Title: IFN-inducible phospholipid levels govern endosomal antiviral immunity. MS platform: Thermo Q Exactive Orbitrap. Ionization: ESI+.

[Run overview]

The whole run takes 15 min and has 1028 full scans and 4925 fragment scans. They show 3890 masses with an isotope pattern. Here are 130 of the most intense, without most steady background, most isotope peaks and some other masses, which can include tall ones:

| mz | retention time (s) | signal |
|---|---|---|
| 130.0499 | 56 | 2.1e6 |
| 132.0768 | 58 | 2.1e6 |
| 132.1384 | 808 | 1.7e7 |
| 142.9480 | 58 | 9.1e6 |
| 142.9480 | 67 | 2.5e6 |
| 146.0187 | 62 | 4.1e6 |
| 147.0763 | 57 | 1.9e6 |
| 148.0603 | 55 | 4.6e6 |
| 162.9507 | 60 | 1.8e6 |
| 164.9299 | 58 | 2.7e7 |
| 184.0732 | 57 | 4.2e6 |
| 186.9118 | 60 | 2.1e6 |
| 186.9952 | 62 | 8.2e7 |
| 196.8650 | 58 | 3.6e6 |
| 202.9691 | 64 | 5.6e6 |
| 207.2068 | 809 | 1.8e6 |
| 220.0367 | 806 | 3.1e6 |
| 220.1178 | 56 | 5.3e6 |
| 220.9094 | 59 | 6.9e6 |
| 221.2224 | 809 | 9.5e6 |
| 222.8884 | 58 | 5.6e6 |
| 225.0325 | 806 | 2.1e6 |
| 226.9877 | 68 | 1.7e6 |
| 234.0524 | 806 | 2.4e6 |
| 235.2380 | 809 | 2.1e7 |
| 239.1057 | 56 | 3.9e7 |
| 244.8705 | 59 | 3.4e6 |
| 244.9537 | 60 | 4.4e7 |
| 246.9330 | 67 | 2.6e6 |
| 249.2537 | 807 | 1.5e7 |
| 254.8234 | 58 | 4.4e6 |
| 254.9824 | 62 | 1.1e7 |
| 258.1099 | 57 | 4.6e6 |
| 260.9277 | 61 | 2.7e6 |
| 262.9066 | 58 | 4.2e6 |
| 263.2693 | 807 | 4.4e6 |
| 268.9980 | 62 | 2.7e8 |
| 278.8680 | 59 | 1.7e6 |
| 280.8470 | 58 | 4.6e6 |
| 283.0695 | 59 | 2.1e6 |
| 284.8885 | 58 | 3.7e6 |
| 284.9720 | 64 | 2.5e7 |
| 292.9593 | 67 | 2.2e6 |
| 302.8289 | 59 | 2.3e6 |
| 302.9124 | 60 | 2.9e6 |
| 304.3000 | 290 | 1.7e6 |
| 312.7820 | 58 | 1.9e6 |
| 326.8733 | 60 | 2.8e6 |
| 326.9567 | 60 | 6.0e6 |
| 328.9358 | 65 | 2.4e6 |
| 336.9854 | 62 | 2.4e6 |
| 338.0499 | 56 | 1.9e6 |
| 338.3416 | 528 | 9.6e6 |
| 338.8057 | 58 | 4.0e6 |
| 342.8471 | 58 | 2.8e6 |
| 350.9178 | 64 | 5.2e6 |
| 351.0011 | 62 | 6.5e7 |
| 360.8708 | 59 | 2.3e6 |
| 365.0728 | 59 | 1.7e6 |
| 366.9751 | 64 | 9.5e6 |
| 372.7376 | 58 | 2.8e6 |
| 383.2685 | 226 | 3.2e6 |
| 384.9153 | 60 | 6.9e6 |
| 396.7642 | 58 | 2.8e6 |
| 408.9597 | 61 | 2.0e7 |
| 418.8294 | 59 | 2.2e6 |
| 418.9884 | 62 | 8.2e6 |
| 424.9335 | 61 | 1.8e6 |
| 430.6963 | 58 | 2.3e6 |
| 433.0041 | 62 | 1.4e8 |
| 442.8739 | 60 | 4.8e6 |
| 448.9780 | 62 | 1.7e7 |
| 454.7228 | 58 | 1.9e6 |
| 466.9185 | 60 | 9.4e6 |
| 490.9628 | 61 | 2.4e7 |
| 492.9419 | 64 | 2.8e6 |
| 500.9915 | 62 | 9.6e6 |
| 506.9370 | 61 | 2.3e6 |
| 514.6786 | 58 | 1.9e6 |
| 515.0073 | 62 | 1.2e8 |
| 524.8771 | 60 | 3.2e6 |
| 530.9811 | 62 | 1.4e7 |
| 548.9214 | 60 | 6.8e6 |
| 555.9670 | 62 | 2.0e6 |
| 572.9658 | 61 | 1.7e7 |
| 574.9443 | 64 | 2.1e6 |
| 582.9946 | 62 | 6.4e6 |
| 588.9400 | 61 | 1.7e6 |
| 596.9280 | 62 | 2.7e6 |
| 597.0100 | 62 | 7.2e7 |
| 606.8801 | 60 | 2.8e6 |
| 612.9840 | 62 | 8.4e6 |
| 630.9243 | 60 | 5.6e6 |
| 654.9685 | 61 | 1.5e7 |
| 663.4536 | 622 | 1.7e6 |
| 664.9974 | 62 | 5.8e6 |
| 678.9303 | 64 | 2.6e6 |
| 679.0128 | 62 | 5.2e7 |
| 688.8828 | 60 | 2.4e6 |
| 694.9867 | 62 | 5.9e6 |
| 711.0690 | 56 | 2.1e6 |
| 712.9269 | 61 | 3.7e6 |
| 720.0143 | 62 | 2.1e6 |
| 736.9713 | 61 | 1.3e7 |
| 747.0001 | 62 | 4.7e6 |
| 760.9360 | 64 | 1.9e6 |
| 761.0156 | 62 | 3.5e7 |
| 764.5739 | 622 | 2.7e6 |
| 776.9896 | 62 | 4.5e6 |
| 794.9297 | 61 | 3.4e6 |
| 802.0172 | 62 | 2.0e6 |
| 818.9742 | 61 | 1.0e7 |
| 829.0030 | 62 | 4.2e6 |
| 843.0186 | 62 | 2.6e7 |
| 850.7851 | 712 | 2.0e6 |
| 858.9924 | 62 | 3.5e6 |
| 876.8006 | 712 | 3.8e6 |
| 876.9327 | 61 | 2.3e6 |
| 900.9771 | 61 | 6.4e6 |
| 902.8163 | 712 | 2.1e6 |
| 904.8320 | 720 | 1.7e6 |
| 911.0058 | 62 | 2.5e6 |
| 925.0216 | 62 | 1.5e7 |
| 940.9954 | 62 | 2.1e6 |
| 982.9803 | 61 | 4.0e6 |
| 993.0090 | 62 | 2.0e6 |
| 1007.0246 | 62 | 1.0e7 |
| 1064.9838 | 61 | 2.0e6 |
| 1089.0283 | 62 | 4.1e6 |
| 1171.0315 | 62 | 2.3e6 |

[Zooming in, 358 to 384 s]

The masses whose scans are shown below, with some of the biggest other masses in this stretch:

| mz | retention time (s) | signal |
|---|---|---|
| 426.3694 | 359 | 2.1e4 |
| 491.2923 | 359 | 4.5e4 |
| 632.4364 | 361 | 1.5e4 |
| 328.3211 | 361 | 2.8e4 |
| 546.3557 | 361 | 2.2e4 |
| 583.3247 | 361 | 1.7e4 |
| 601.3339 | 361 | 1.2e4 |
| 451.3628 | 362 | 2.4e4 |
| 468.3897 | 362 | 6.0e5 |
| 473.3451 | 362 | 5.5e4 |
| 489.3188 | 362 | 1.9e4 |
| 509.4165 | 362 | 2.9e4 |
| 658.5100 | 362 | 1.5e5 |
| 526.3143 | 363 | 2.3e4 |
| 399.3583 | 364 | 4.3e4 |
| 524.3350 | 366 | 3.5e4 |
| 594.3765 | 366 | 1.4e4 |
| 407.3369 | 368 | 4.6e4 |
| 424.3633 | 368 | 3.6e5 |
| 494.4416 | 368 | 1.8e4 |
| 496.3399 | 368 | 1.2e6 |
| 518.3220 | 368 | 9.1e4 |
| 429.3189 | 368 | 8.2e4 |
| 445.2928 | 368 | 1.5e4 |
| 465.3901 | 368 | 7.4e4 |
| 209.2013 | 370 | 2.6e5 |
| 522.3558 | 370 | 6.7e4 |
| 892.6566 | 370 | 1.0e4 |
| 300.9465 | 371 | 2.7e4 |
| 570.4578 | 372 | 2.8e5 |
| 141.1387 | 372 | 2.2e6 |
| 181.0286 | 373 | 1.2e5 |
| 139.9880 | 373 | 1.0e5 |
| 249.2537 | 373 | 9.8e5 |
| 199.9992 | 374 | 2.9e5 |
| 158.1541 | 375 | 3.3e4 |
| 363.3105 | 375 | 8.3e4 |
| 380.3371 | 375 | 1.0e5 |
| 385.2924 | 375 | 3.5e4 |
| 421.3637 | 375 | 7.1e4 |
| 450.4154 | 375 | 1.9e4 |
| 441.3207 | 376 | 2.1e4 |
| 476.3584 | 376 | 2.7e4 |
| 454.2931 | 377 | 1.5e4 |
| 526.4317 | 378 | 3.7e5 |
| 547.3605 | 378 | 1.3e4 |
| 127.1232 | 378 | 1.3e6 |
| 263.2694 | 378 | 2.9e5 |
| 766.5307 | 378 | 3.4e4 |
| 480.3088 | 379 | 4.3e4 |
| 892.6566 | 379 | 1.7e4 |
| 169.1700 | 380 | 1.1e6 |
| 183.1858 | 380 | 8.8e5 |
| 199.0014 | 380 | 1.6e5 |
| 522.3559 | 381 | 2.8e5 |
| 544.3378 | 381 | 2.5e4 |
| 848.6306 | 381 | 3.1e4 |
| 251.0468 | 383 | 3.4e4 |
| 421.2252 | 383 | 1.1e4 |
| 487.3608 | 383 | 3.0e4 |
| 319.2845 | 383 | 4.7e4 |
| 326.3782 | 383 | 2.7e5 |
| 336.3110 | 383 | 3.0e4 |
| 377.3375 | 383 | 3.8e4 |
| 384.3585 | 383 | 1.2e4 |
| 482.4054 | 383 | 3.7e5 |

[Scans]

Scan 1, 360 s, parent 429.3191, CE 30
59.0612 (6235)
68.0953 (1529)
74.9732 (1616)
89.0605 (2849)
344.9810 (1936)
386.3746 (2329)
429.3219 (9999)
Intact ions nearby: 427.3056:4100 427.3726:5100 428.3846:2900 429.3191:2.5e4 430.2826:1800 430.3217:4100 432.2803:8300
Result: Ion formula probably C22H46NaO6+. Another ion of the same compound would help confirm this. Much of the strong signal is not assigned to this ion.

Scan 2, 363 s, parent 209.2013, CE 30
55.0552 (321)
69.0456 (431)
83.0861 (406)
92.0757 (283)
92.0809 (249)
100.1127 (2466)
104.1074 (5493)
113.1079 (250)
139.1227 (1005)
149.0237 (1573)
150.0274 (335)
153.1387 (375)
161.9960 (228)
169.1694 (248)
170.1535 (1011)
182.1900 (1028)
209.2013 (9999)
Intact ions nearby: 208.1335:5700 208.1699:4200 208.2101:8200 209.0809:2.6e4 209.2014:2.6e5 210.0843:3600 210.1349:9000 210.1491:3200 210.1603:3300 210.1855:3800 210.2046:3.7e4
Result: Ion formula probably C13H25N2+. This spectrum alone may not be enough to confirm it.

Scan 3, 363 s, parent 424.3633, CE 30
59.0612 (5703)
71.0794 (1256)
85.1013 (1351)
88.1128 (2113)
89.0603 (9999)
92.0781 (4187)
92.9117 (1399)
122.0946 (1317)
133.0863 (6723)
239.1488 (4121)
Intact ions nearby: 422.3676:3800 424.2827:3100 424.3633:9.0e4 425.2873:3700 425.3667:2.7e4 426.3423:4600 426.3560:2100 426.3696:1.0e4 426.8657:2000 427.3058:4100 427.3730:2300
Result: Elutes with scan 1, and the two masses fit one molecule, C22H46O6, as [M+Na]+ there and [M+NH4]+ here. The ion is then C22H50NO6+.
Fragment ions:
- 85.1013 C6H13+

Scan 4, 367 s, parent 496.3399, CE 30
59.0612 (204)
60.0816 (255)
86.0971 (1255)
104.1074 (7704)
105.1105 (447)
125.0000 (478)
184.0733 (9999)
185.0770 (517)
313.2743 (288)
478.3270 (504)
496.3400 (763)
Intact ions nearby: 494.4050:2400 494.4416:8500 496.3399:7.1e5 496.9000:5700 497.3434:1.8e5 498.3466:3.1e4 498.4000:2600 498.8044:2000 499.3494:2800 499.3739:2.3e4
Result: Fragments are those of a lysophosphatidylcholine. Mass fits LPC 16:0, C24H50NO7P, as [M+H]+.
Fragment ions:
- 496.3400 precursor
- 184.0733 C5H15NO4P+
- 125.0000 C2H6O4P+
- 104.1074 C5H14NO+
- 86.0971 C5H12N+

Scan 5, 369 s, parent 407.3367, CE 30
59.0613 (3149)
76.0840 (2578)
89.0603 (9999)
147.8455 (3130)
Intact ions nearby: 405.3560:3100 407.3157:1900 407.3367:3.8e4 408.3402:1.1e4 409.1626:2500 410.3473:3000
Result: Elutes with scan 1, and the two masses fit one molecule, C22H46O6, as [M+Na]+ there and [M+H]+ here. [M+H]+ of C22H46O6; a weak lead is Laureth-5, CCCCCCCCCCCCOCCOCCOCCOCCOCCO or something close to it. Estimated probability 0.56.
Ranked candidates for C22H46O6 [M+H]+:
- Laureth-5, CCCCCCCCCCCCOCCOCCOCCOCCOCCO 33%
- none of these 67%

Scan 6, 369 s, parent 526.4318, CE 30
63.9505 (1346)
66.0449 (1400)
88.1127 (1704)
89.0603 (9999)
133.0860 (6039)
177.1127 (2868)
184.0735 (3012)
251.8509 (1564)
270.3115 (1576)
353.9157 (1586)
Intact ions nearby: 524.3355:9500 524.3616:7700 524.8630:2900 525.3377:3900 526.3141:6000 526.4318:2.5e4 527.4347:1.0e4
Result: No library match. No confident formula. By mass alone: 133.0860 C6H13O3+, 89.0603 C4H9O2+, 88.1127 C5H14N+. Commonly read as 133.0860 (polyethylene glycol unit), 89.0603 (polyethylene glycol unit), though other structures fit.

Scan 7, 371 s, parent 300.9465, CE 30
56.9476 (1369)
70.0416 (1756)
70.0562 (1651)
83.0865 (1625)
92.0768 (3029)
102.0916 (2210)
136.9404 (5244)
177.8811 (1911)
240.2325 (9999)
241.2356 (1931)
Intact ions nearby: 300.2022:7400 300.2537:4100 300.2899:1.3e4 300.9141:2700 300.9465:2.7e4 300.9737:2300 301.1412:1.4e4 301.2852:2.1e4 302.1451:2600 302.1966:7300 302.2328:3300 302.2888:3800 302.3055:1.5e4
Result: Reads as salt cluster ion (C4H9O8PNa2K+). This scan alone may not settle the call. Estimated probability 0.81. The spectrum may be mixed.

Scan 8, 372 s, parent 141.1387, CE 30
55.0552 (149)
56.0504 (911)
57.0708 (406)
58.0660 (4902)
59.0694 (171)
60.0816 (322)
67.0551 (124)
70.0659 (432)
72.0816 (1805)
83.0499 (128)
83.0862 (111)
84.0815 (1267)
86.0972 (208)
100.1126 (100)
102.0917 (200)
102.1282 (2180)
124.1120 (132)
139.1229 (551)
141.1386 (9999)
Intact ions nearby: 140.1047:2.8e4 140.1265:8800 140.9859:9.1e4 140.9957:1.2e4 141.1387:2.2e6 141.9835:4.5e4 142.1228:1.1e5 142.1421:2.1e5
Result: C8H17N2+; most likely C8H16N2 as [M+H]+. No structure assigned. Estimated probability 0.72.
Fragment ions:
- 141.1386 precursor
- 102.1282 C6H16N+ (loss of C2HN)
- 86.0972 C5H12N+ (loss of C3H5N)
- 84.0815 C5H10N+ (loss of C3H7N)
- 72.0816 C4H10N+ (loss of C4H7N)
- 70.0659 C4H8N+ (loss of C4H9N)
- 60.0816 C3H10N+ (loss of C5H7N)
- 58.0660 C3H8N+ (loss of C5H9N)
- 57.0708 C4H9+ (loss of C4H8N2)
- 56.0504 C3H6N+ (loss of C5H11N)

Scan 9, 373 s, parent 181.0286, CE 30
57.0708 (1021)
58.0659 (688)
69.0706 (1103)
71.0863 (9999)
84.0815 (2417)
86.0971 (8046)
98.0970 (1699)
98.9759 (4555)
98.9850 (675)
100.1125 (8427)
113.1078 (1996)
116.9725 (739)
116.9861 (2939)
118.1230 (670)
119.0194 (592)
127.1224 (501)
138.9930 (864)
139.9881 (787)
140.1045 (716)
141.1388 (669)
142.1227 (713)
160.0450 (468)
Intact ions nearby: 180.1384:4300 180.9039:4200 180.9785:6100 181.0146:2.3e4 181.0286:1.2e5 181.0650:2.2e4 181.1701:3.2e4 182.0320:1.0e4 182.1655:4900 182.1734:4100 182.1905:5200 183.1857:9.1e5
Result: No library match. No confident formula. By mass alone: 69.0706 C5H9+.

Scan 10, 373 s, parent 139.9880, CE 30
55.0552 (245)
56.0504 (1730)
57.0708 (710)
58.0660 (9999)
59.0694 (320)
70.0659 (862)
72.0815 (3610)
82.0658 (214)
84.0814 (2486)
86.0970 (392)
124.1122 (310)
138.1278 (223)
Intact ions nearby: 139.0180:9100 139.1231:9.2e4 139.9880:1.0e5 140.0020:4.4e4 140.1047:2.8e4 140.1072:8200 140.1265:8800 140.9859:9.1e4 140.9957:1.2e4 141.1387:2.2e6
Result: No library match. No confident formula. The spectrum may be mixed.

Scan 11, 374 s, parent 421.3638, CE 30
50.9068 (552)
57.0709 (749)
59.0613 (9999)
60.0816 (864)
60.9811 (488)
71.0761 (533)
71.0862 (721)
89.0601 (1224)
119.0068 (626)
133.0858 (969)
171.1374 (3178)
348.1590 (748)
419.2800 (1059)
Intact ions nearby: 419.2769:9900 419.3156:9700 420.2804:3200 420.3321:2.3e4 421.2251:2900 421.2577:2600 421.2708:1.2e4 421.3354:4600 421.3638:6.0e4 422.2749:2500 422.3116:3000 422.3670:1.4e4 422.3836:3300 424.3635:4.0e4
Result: Ion formula probably C22H49N2O5+. Another ion of the same compound would help confirm this. Estimated probability 0.69.
Fragment ions:
- 71.0862 C5H11+
- 60.0816 C3H10N+
- 59.0613 C2H7N2+
- 57.0709 C4H9+

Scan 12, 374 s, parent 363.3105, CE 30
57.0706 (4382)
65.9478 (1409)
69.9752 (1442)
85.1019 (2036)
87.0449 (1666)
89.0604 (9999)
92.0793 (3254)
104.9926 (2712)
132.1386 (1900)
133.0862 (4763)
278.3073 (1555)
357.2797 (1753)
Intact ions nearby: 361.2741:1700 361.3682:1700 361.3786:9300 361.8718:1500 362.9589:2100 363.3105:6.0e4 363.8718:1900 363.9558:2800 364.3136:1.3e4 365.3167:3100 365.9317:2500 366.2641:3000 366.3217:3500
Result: Composition C20H43O5+; not identified further. Estimated probability 0.95. Class: Organooxygen compounds.
Ranked candidates for C20H42O5 [M+H]+:
- 3,6,9,12-Tetraoxatetracosan-1-ol, CCCCCCCCCCCCOCCOCCOCCOCCO 29%
- none of these 71%
Fragment ions:
- 87.0449 C4H7O2+
- 85.1019 C6H13+
- 57.0706 C4H9+

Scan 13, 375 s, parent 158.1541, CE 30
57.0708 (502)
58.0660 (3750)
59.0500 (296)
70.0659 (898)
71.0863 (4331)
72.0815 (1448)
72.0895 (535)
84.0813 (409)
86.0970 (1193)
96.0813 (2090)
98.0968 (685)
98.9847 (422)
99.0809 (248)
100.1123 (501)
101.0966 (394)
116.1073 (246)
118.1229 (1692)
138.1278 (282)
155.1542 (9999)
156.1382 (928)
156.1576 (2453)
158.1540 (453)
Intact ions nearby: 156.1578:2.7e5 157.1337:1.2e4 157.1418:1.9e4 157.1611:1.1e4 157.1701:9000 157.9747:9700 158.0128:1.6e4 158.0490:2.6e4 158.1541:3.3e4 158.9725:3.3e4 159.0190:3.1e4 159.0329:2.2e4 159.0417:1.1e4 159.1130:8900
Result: C9H20NO+; most likely C9H19NO as [M+H]+. No structure assigned. Estimated probability 0.76. The spectrum may be mixed.
Fragment ions:
- 158.1540 precursor
- 118.1229 C6H16NO+ (loss of C3H4)
- 100.1123 C6H14N+ (loss of C3H6O)
- 98.0968 C6H12N+ (loss of C3H8O)
- 96.0813 C6H10N+
- 86.0970 C5H12N+ (loss of C4H8O)
- 84.0813 C5H10N+ (loss of C4H10O)
- 72.0815 C4H10N+ (loss of C5H10O)
- 71.0863 C5H11+ (loss of C4H9NO)
- 70.0659 C4H8N+ (loss of C5H12O)
- 58.0660 C3H8N+
- 57.0708 C4H9+

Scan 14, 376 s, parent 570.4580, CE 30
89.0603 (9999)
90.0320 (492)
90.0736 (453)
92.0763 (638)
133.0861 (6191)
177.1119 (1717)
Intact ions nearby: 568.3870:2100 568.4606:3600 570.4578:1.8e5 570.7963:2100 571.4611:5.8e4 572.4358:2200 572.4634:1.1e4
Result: C29H64NO9+; most likely C29H60O9 as [M+NH4]+. No structure assigned. Estimated probability 0.94. Class: Organooxygen compounds.
Ranked candidates for C29H60O9 [M+NH4]+:
- CCCCCCCCCCCC(C)OCCOCCOCCOCCOCCOCCOCCOCCO 26%
- CCCCCCCCCCCCCOCCOCCOCCOCCOCCOCCOCCOCCO 14%
- CCCCCCCCCCC(CC)OCCOCCOCCOCCOCCOCCOCCOCCO (in silico) 4%
- CCCCCCC(CCCCCC)OCCOCCOCCOCCOCCOCCOCCOCCO (in silico) 3%
- none of these 53%
Fragment ions:
- 133.0861 C6H13O3+
- 89.0603 C4H9O2+

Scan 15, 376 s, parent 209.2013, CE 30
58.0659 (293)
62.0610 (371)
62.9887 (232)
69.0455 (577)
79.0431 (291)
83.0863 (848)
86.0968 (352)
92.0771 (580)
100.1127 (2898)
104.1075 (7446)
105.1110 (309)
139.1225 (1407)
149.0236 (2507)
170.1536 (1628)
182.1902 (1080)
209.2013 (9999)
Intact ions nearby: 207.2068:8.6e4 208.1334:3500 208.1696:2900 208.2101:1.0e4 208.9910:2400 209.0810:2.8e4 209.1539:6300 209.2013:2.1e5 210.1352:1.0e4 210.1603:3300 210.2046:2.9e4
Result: Ion formula probably C13H25N2+. This spectrum alone may not be enough to confirm it.

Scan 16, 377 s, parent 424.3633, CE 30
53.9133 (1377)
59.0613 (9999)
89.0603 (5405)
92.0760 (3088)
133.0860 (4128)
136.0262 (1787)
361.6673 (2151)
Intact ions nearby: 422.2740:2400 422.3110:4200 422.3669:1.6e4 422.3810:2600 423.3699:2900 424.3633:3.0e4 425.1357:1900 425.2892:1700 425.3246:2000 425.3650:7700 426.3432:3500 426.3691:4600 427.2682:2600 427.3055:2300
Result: Comes out with scan 5, and together they fit one molecule, C22H46O6, as [M+H]+ there and [M+NH4]+ here. The ion is then C22H50NO6+.

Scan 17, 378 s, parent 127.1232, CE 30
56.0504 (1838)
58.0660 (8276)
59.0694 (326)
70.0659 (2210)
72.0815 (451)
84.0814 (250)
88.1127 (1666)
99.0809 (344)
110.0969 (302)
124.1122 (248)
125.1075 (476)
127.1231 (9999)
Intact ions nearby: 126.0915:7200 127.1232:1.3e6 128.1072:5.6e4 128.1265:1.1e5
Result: C7H15N2+; most likely C7H14N2 as [M+H]+. No structure assigned. Estimated probability 0.71.
Fragment ions:
- 127.1231 precursor
- 88.1127 C5H14N+ (loss of C2HN)
- 72.0815 C4H10N+ (loss of C3H5N)
- 70.0659 C4H8N+ (loss of C3H7N)
- 58.0660 C3H8N+ (loss of C4H7N)
- 56.0504 C3H6N+ (loss of C4H9N)

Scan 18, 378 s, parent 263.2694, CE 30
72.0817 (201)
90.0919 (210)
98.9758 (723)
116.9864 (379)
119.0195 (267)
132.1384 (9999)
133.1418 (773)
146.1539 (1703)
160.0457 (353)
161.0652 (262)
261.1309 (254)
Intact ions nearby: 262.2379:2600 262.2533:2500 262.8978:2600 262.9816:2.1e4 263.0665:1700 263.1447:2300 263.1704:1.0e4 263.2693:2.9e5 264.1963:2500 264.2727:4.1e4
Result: C14H35N2O2+; most likely C7H17NO as [2M+H]+. No structure assigned. Estimated probability 0.72. Class: Organonitrogen compounds. Another ion of the same compound would help confirm this.
Fragment ions:
- 146.1539 C8H20NO+
- 132.1384 C7H18NO+

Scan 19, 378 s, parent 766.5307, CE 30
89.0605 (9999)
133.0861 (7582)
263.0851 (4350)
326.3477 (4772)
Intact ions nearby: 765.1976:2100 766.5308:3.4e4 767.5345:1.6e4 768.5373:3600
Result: Ion formula probably C39H76NO13+. Estimated probability 0.56.
Ranked candidates for C39H72O13 [M+NH4]+:
- CCCCCCCCCc1ccc(OCCOCCOCCOCCOCCOCCOCCOCCOCCOCCOCCOCCO)cc1 15%
- none of these 85%
Fragment ions:
- 133.0861 C6H13O3+
- 89.0605 C4H9O2+

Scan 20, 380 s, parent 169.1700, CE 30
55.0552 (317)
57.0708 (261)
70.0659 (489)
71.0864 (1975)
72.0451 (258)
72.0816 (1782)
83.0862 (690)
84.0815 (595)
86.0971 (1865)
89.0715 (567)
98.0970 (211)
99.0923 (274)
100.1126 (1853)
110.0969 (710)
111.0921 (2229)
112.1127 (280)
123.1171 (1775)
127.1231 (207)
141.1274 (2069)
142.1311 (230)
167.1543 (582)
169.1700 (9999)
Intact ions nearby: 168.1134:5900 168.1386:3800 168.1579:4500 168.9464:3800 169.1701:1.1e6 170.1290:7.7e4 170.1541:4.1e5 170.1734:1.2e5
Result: Ion formula probably C10H21N2+. Estimated probability 0.56.
Fragment ions:
- 169.1700 precursor
- 127.1231 C7H15N2+ (loss of C3H6)
- 123.1171 C9H15+ (loss of CH6N2)
- 112.1127 C7H14N+ (loss of C3H7N)
- 111.0921 C6H11N2+ (loss of C4H10)
- 110.0969 C7H12N+ (loss of C3H9N)
- 100.1126 C6H14N+ (loss of C4H7N)
- 99.0923 C5H11N2+ (loss of C5H10)
- 98.0970 C6H12N+ (loss of C4H9N)
- 86.0971 C5H12N+ (loss of C5H9N)
- 84.0815 C5H10N+ (loss of C5H11N)
- 83.0862 C6H11+ (loss of C4H10N2)
- 72.0816 C4H10N+ (loss of C6H11N)
- 71.0864 C5H11+ (loss of C5H10N2)
- 70.0659 C4H8N+ (loss of C6H13N)
- 57.0708 C4H9+
- 55.0552 C4H7+

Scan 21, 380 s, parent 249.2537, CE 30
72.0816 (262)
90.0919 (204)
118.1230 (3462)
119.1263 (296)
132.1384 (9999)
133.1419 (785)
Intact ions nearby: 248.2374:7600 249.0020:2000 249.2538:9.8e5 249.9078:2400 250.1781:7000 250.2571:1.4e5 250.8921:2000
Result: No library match. No confident formula. By mass alone: 132.1384 C7H18NO+, 118.1230 C6H16NO+.

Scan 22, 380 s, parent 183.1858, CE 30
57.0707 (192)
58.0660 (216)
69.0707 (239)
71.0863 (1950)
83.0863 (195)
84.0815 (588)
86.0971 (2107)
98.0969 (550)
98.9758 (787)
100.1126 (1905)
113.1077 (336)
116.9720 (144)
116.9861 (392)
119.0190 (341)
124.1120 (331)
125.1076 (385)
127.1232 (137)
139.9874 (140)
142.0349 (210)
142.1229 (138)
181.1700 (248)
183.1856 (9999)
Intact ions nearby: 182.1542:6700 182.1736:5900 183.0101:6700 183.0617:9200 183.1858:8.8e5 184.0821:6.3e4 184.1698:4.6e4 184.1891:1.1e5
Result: C11H23N2+; most likely C11H22N2 as [M+H]+. No structure assigned. Estimated probability 0.82.
Fragment ions:
- 183.1856 precursor
- 127.1232 C7H15N2+ (loss of C4H8)
- 125.1076 C7H13N2+ (loss of C4H10)
- 124.1120 C8H14N+ (loss of C3H9N)
- 113.1077 C6H13N2+ (loss of C5H10)
- 100.1126 C6H14N+ (loss of C5H9N)
- 98.0969 C6H12N+ (loss of C5H11N)
- 86.0971 C5H12N+ (loss of C6H11N)
- 84.0815 C5H10N+ (loss of C6H13N)
- 83.0863 C6H11+
- 71.0863 C5H11+
- 69.0707 C5H9+
- 58.0660 C3H8N+
- 57.0707 C4H9+

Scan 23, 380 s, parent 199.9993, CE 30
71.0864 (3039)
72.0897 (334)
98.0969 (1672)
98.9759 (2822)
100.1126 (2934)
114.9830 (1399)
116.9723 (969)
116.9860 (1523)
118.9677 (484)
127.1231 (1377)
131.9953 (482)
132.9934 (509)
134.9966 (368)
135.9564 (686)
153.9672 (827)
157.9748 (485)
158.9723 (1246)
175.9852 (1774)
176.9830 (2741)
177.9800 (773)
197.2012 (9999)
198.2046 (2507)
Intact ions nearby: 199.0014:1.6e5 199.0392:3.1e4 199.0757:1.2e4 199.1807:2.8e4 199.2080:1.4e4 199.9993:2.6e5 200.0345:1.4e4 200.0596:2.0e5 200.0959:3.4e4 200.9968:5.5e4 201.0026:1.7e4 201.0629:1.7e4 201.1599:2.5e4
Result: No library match. No confident formula. The spectrum may be mixed.

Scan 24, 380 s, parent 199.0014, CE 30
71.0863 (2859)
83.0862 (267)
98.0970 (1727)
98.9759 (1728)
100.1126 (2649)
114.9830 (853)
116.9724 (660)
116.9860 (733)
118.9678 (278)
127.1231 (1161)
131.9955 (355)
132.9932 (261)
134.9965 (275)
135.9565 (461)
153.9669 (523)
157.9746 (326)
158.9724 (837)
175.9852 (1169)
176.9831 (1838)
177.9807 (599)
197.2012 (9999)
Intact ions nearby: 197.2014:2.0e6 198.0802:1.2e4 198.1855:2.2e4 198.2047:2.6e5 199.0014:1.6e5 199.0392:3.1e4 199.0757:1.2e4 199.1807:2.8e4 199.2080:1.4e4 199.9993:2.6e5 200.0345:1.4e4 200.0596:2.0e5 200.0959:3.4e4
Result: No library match. No confident formula. The spectrum may be mixed.

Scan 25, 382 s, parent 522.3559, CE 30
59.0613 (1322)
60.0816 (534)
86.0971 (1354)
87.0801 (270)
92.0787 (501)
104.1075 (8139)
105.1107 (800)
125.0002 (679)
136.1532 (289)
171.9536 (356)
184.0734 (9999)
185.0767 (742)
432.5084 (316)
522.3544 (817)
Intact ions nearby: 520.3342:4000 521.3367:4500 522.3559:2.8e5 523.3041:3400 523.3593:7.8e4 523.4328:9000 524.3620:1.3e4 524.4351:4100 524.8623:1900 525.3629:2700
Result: [M+H]+ of LPC 18:1, C26H52NO7P (rule-based lipid annotation).
Fragment ions:
- 522.3544 precursor
- 184.0734 C5H15NO4P+
- 125.0002 C2H6O4P+
- 104.1075 C5H14NO+
- 86.0971 C5H12N+
- 60.0816 C3H10N+

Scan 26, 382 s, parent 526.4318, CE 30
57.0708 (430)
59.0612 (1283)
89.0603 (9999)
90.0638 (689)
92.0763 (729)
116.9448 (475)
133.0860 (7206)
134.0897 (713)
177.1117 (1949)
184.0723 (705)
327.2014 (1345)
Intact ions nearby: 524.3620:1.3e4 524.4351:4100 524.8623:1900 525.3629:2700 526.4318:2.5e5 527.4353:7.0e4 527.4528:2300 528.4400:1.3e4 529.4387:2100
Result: C27H60NO8+; most likely C27H56O8 as [M+NH4]+. No structure assigned. Estimated probability 0.96. Class: Organooxygen compounds.
Ranked candidates for C27H56O8 [M+NH4]+:
- CCCCCCCCCCCCCOCCOCCOCCOCCOCCOCCOCCO 19%
- CCCCCCCCCCCC(C)OCCOCCOCCOCCOCCOCCOCCO (in silico) 10%
- none of these 71%
Fragment ions:
- 57.0708 C4H9+

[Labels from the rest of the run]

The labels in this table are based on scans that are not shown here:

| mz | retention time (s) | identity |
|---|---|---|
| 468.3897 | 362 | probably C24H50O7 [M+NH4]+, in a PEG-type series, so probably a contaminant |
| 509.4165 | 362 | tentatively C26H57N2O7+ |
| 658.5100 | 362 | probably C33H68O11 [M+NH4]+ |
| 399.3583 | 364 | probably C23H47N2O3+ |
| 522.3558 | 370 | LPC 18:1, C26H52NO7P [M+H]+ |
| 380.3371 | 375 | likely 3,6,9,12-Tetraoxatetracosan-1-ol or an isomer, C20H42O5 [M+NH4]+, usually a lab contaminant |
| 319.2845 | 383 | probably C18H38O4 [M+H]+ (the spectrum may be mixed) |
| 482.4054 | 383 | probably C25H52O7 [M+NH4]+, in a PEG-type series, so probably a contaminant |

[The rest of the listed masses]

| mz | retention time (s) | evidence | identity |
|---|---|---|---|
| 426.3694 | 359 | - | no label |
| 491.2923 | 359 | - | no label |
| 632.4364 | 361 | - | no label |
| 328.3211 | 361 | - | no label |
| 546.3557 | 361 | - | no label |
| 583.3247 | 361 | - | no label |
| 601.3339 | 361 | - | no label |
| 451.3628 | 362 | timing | probably [M+H]+ of the molecule that gives 468.3897 (C24H50O7), in a PEG-type series, so probably a contaminant |
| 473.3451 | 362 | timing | probably [M+Na]+ of the molecule that gives 468.3897 (C24H50O7), in a PEG-type series, so probably a contaminant |
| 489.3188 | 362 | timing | probably [M+K]+ of the molecule that gives 468.3897 (C24H50O7), in a PEG-type series, so probably a contaminant |
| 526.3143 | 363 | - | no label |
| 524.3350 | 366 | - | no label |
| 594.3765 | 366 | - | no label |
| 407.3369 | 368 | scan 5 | tentatively Laureth-5 or an isomer, C22H46O6 [M+H]+, usually a lab contaminant |
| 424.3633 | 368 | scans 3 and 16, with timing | probably [M+NH4]+ of the molecule that gives 407.3369 (tentatively Laureth-5 or an isomer), usually a lab contaminant |
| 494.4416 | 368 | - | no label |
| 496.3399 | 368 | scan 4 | LPC 16:0, C24H50NO7P [M+H]+ |
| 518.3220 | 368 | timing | probably [M+Na]+ of the molecule that gives 496.3399 (LPC 16:0) |
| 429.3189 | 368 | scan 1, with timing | probably [M+Na]+ of the molecule that gives 407.3369 (tentatively Laureth-5 or an isomer), usually a lab contaminant |
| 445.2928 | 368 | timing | probably [M+K]+ of the molecule that gives 407.3369 (tentatively Laureth-5 or an isomer), usually a lab contaminant |
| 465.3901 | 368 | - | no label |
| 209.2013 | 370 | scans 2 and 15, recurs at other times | tentatively C13H25N2+ (perhaps background, or a peak's tail) |
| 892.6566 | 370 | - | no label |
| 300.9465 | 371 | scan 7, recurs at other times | probably a salt cluster ion (perhaps background, or a peak's tail) |
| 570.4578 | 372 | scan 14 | probably C29H60O9 [M+NH4]+, in a PEG-type series, so probably a contaminant |
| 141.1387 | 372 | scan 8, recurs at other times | probably C8H16N2 [M+H]+ (perhaps background, or a peak's tail) |
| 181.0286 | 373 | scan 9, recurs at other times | no label (perhaps background, or a peak's tail) |
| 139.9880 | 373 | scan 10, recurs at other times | no label (perhaps background, or a peak's tail) |
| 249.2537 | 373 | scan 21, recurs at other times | no label (perhaps background, or a peak's tail) |
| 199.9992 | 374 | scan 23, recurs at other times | no label (perhaps background, or a peak's tail) |
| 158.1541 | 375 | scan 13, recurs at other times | probably C9H19NO [M+H]+ (the spectrum may be mixed) (perhaps background, or a peak's tail) |
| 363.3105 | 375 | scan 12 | C20H43O5+ |
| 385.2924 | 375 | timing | probably [M+Na]+ of the molecule that gives 380.3371 (likely 3,6,9,12-Tetraoxatetracosan-1-ol or an isomer), usually a lab contaminant |
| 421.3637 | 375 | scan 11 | tentatively C22H49N2O5+ |
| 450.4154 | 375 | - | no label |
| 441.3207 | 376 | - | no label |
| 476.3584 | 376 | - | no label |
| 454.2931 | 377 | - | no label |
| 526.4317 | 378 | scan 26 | probably C27H56O8 [M+NH4]+, in a PEG-type series, so probably a contaminant |
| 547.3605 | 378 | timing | probably [M+K]+ of the molecule that gives 526.4317 (C27H56O8), in a PEG-type series, so probably a contaminant |
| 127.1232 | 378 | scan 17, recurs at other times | probably C7H14N2 [M+H]+ (perhaps background, or a peak's tail) |
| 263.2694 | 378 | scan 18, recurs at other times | probably C7H17NO [2M+H]+ (perhaps background, or a peak's tail) |
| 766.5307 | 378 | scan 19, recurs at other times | tentatively C39H76NO13+ (perhaps background, or a peak's tail) |
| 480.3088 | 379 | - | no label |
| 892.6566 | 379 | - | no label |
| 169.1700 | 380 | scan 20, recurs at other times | tentatively C10H21N2+ (perhaps background, or a peak's tail) |
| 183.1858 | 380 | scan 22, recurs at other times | probably C11H22N2 [M+H]+ (perhaps background, or a peak's tail) |
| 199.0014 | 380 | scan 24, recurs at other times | no label (perhaps background, or a peak's tail) |
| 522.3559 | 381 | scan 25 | LPC 18:1, C26H52NO7P [M+H]+ |
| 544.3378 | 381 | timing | probably [M+Na]+ of the molecule that gives 522.3559 (LPC 18:1) |
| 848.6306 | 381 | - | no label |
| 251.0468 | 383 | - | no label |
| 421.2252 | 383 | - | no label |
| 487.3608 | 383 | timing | probably [M+Na]+ of the molecule that gives 482.4054 (C25H52O7), in a PEG-type series, so probably a contaminant |
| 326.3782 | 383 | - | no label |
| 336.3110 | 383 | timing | probably [M+NH4]+ of the molecule that gives 319.2845 (C18H38O4) |
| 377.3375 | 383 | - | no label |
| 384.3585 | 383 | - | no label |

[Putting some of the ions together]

- At 362 s, 4 masses probably come from one molecule, C24H50O7, in a PEG-type series, so probably a contaminant: 468.3897 [M+NH4]+, 451.3628 [M+H]+, 473.3451 [M+Na]+ and 489.3188 [M+K]+.
- At 368 s, 2 masses probably come from one molecule, LPC 16:0 (C24H50NO7P): 496.3399 [M+H]+ and 518.3220 [M+Na]+.
- At 368 s, 4 masses probably come from one molecule, tentatively Laureth-5 or an isomer (C22H46O6), usually a lab contaminant: 407.3369 [M+H]+, 429.3189 [M+Na]+, 424.3633 [M+NH4]+ and 445.2928 [M+K]+.
- At 375 s, 2 masses probably come from one molecule, likely 3,6,9,12-Tetraoxatetracosan-1-ol or an isomer (C20H42O5), usually a lab contaminant: 380.3371 [M+NH4]+ and 385.2924 [M+Na]+.
- At 378 s, 2 masses probably come from one molecule, C27H56O8, in a PEG-type series, so probably a contaminant: 526.4317 [M+NH4]+ and 547.3605 [M+K]+.
- At 381 s, 2 masses probably come from one molecule, LPC 18:1 (C26H52NO7P): 522.3559 [M+H]+ and 544.3378 [M+Na]+.
- At 383 s, 2 masses probably come from one molecule, C25H52O7, in a PEG-type series, so probably a contaminant: 482.4054 [M+NH4]+ and 487.3608 [M+Na]+.
- At 383 s, 2 masses probably come from one molecule, C18H38O4: 319.2845 [M+H]+ and 336.3110 [M+NH4]+.